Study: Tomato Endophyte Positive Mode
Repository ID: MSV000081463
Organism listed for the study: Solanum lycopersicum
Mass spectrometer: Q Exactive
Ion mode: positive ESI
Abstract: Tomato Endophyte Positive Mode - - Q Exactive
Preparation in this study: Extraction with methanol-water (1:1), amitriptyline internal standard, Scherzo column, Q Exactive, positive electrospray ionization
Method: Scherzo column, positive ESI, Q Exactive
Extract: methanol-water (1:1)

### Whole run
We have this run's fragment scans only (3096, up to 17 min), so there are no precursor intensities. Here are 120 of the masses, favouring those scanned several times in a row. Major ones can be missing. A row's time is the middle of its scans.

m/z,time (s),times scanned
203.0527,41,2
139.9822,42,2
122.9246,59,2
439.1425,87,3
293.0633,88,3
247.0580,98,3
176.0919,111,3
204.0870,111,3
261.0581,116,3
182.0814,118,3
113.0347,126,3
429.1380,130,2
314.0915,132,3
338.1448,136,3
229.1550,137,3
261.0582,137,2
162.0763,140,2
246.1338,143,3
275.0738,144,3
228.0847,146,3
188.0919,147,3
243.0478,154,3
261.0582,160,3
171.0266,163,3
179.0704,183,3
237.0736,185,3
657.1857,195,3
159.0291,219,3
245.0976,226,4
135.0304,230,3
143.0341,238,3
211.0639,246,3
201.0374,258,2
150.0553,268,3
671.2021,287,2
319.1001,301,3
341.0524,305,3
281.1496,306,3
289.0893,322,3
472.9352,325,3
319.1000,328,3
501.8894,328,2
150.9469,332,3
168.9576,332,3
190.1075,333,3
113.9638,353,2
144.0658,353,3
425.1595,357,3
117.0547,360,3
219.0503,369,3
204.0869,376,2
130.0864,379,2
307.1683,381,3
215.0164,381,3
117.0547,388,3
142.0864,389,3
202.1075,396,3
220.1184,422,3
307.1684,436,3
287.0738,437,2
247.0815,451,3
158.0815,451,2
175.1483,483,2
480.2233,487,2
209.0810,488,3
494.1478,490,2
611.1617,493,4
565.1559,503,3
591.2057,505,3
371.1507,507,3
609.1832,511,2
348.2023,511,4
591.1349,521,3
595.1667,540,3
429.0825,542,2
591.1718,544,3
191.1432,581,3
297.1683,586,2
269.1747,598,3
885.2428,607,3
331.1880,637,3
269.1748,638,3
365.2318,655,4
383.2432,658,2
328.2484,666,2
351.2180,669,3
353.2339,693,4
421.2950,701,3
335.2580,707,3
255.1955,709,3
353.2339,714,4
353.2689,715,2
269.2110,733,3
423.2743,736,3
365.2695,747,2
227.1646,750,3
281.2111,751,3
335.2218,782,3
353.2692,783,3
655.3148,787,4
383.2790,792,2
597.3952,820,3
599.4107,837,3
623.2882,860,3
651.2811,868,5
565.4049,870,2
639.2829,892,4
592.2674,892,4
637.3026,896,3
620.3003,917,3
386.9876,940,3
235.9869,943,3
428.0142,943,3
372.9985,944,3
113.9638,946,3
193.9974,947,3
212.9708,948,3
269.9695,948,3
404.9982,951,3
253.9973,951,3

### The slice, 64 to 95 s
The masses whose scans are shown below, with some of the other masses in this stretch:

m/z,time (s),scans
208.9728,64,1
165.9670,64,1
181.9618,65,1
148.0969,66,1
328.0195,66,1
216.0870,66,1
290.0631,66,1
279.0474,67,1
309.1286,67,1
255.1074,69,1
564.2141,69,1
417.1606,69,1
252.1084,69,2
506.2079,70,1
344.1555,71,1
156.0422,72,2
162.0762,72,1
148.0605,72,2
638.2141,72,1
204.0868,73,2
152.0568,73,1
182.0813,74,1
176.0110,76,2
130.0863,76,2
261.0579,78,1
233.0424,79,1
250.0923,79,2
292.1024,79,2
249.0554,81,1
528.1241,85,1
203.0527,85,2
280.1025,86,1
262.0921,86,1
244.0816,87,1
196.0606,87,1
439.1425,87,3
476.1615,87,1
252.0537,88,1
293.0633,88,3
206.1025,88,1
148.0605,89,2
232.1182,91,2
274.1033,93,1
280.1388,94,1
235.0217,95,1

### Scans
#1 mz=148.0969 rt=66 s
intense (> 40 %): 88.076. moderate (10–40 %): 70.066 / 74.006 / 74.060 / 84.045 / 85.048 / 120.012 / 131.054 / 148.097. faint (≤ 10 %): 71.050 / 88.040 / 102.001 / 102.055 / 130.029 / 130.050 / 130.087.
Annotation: Composition C6H14NO3+; not identified further. A better scan would help confirm this.

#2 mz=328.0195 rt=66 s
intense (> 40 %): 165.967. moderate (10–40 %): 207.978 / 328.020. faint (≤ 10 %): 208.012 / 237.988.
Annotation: Ranked ion formulas (unconfirmed): C10H12NNaO8P+ 0.58. If right, neutral C10H12NO8P, [M+Na]+. Under C10H12NNaO8P+: fragment formulas: 237.988 C7H6NNaO5P+, 207.978 C6H4NNaO4P+, 165.967 C4H2NNaO3P+. Losses from the precursor: C6H10O5 to 165.967.

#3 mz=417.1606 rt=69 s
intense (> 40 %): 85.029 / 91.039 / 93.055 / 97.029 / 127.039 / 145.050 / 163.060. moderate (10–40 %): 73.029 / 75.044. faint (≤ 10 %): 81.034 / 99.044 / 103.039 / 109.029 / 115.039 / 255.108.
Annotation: Composition C15H29O13+; not identified further. Likely class: Glycerolipids.

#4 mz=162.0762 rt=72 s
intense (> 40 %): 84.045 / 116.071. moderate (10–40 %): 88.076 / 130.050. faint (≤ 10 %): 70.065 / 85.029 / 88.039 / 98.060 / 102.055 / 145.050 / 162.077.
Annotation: Assigned ions: 130.050 C5H8NO3+, 116.071 C5H10NO2+, 102.055 C4H8NO2+, 84.045 C4H6NO+. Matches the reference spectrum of Glutamic acid gamma methyl ester. Formula C6H11NO4, ion [M+H]+, structure O(C)C(=O)CCC(N)C(=O)O.

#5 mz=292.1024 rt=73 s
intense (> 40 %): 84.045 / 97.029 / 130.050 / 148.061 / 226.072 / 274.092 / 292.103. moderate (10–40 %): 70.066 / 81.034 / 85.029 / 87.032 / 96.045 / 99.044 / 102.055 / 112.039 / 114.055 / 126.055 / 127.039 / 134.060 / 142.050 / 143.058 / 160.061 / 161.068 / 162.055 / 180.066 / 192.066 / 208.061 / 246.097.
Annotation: Assigned ions: 274.092 C11H16NO7+, 226.072 C10H12NO5+, 97.029 C5H5O2+, 84.045 C4H6NO+. Composition C11H18NO8+; not identified further. Likely class: Carboxylic acids and derivatives.

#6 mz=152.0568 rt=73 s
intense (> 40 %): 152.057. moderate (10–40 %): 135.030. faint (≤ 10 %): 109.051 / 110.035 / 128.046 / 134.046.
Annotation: The precursor loses H3N (ammonia) to 135.030, H2O (water) to 134.046. Level 2: guanine | C5H5N5O | [M+H]+ | Nc1nc(=O)c2[nH]cnc2[nH]1. Class: Organoheterocyclic compounds / Imidazopyrimidines.

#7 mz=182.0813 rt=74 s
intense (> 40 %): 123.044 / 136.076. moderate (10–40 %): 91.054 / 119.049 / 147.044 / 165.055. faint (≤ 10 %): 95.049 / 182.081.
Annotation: Assigned ions: 136.076 C8H10NO+, 123.044 C7H7O2+. Composition C9H12NO3+; not identified further. Likely class: Carboxylic acids and derivatives.

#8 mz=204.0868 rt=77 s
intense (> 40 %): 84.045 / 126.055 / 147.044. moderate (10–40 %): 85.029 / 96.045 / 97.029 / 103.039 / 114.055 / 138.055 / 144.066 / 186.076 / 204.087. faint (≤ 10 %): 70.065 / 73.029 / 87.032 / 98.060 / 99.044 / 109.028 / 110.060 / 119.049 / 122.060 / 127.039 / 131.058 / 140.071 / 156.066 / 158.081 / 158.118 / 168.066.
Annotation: Assigned product ions: 138.055 C7H8NO2+, 126.055 C6H8NO2+, 84.045 C4H6NO+. Composition C8H14NO5+; not identified further. Likely class: Organooxygen compounds.

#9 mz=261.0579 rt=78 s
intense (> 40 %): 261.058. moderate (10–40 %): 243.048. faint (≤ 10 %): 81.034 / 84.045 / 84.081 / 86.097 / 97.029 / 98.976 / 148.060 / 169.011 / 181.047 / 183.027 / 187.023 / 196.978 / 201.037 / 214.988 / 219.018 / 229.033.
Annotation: Assigned product ions: 243.048 C8H12NaO7+, 229.033 C7H10NaO7+. Likely formula C8H14O8 ([M+Na]+, ion C8H14NaO8+).

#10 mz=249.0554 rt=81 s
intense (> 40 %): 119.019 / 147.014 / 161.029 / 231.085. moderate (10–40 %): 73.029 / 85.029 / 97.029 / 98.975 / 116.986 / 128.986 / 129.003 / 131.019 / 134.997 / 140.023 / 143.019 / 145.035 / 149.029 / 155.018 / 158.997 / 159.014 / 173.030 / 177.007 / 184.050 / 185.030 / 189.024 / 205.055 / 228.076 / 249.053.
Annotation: Low-mass fragments fit 97.029 C5H5O2+, 85.029 C4H5O2+, 73.029 C3H5O2+.

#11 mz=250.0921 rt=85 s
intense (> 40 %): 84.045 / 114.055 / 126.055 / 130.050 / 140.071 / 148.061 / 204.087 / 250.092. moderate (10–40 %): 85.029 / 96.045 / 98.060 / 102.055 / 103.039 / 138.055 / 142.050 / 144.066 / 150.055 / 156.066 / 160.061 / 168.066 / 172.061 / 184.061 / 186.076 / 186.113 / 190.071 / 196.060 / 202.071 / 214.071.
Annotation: Peaks explained: 126.055 C6H8NO2+, 84.045 C4H6NO+. Likely formula C9H15NO7 ([M+H]+, ion C9H16NO7+). Likely class: Carboxylic acids and derivatives.
Candidates for C9H15NO7 [M+H]+, with the chance of each:
- 15% O=C(O)CCC(NCCC(O)C(=O)O)C(=O)O (in silico)
- 3% CC(N=CC1(O)OCC(O)C(O)C1O)C(=O)O
- 3% O=C(O)CCC(NCC(O)CC(=O)O)C(=O)O (in silico)
- 79% not listed

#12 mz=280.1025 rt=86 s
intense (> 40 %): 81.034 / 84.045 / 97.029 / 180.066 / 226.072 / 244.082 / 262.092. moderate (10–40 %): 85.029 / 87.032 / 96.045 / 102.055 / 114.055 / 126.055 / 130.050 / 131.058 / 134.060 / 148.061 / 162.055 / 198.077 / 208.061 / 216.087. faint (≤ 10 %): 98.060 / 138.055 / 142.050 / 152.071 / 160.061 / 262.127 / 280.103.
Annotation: Fragments: 262.092 C10H16NO7+, 244.082 C10H14NO6+, 180.066 C9H10NO3+. Likely formula C10H17NO8 ([M+H]+, ion C10H18NO8+). Likely class: Carboxylic acids and derivatives.
Candidates for C10H17NO8 [M+H]+, with the chance of each:
- 7% O=C(O)CCC(NCC1(O)OCC(O)C1O)C(=O)O (in silico)
- 4% O=C(O)CCC(NCC(=O)C(O)C(O)CO)C(=O)O (in silico)
- 4% NC(CCC(=O)O)C(=O)OCC1OC(O)C(O)C1O
- 85% not listed

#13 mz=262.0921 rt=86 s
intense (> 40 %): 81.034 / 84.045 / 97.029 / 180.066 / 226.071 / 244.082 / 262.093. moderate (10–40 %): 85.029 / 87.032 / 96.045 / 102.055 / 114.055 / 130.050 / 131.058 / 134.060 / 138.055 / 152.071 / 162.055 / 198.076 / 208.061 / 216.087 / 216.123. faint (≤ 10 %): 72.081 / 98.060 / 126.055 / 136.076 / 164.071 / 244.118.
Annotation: Comes out with scan 12, and the two masses fit one molecule, C10H17NO8, as [M+H]+ there and [M+H-H2O]+ here. So this ion is probably C10H16NO7+.

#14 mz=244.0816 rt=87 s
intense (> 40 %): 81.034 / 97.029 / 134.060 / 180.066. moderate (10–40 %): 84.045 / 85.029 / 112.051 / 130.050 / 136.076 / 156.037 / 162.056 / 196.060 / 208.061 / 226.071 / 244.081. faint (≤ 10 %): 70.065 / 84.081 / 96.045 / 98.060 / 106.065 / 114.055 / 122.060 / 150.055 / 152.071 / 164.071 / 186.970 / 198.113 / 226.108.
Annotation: Comes out with scan 12, and together they fit one molecule, C10H17NO8, as [M+H]+ there and [M+H-2H2O]+ here. The ion is then C10H14NO6+.

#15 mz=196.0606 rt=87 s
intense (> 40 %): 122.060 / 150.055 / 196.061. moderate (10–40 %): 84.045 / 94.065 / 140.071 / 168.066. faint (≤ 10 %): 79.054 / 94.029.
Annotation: Fragments: 168.066 C8H10NO3+, 150.055 C8H8NO2+, 140.071 C7H10NO2+, 122.060 C7H8NO+, 94.065 C6H8N+, 84.045 C4H6NO+. Composition C9H10NO4+; not identified further.

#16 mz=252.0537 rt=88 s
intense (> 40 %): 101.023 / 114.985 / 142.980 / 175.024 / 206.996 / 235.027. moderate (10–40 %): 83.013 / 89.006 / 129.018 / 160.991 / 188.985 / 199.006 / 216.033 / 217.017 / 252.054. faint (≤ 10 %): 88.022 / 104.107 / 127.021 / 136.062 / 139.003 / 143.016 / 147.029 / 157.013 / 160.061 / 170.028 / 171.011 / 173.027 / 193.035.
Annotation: Assigned product ions: 206.996 C6H7O6S+, 101.023 C4H5O3+. Likely formula C8H13NO6S ([M+H]+, ion C8H14NO6S+).
Candidates for C8H13NO6S [M+H]+, with the chance of each:
- 11% NCCSC(C(=O)O)C(CC(=O)O)C(=O)O (in silico)
- 89% not listed

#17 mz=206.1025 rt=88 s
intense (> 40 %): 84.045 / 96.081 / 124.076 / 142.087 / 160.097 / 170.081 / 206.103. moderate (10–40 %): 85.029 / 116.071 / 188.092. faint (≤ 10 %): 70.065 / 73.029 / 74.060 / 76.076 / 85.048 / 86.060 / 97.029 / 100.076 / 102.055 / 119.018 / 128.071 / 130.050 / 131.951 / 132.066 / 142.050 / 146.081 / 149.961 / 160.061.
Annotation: Likely formula C8H15NO5 ([M+H]+, ion C8H16NO5+). Likely class: Carboxylic acids and derivatives.

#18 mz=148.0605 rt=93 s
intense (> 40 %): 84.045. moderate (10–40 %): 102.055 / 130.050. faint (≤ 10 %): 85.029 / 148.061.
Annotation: Fragments: 130.050 C5H8NO3+, 102.055 C4H8NO2+, 84.045 C4H6NO+. glutamic acid, NC(CCC(=O)O)C(=O)O; C5H9NO4, [M+H]+. No standard was run. Likely class: Carboxylic acids and derivatives.
Candidates for C5H9NO4 [M+H]+, with the chance of each:
- 94% glutamic acid, NC(CCC(=O)O)C(=O)O
- 6% not listed

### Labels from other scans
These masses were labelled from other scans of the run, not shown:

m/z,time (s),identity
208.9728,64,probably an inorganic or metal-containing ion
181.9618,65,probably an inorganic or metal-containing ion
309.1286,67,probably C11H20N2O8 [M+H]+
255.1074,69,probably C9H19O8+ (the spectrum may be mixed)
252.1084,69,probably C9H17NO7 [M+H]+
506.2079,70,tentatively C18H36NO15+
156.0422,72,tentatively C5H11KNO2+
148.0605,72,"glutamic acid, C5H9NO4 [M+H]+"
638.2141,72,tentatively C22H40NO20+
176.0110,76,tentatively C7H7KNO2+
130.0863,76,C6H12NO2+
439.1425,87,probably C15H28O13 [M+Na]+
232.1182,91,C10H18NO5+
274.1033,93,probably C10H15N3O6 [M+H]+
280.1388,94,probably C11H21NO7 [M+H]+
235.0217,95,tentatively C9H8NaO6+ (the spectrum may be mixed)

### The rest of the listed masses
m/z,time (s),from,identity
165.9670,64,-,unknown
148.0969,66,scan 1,probably C6H14NO3+
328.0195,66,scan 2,unknown
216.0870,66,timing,probably [M+H-2H2O]+ of the molecule that gives 252.1084 (C9H17NO7)
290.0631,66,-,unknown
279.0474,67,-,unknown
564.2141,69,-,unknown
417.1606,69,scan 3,C15H29O13+
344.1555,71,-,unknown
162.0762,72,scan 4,"putatively Glutamic acid gamma methyl ester, C6H11NO4 [M+H]+"
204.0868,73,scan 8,C8H14NO5+
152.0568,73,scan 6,"putatively guanine, C5H5N5O [M+H]+"
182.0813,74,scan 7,C9H12NO3+
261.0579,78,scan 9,probably C8H14O8 [M+Na]+
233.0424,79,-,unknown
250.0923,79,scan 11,probably C9H15NO7 [M+H]+
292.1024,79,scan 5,C11H18NO8+
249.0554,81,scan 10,unknown
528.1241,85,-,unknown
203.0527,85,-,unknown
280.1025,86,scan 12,probably C10H17NO8 [M+H]+
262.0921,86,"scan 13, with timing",probably [M+H-H2O]+ of the molecule that gives 280.1025 (C10H17NO8)
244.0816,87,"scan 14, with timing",probably [M+H-2H2O]+ of the molecule that gives 280.1025 (C10H17NO8)
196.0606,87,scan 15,C9H10NO4+
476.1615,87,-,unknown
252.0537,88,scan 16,probably C8H13NO6S [M+H]+
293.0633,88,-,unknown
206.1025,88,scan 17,probably C8H15NO5 [M+H]+
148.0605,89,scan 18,"glutamic acid, C5H9NO4 [M+H]+"

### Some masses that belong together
- At 69 s, 2 masses probably come from one molecule, C9H17NO7: 252.1084 [M+H]+ and 216.0870 [M+H-2H2O]+.
- At 86 s, 3 masses probably come from one molecule, C10H17NO8: 280.1025 [M+H]+, 262.0921 [M+H-H2O]+ and 244.0816 [M+H-2H2O]+.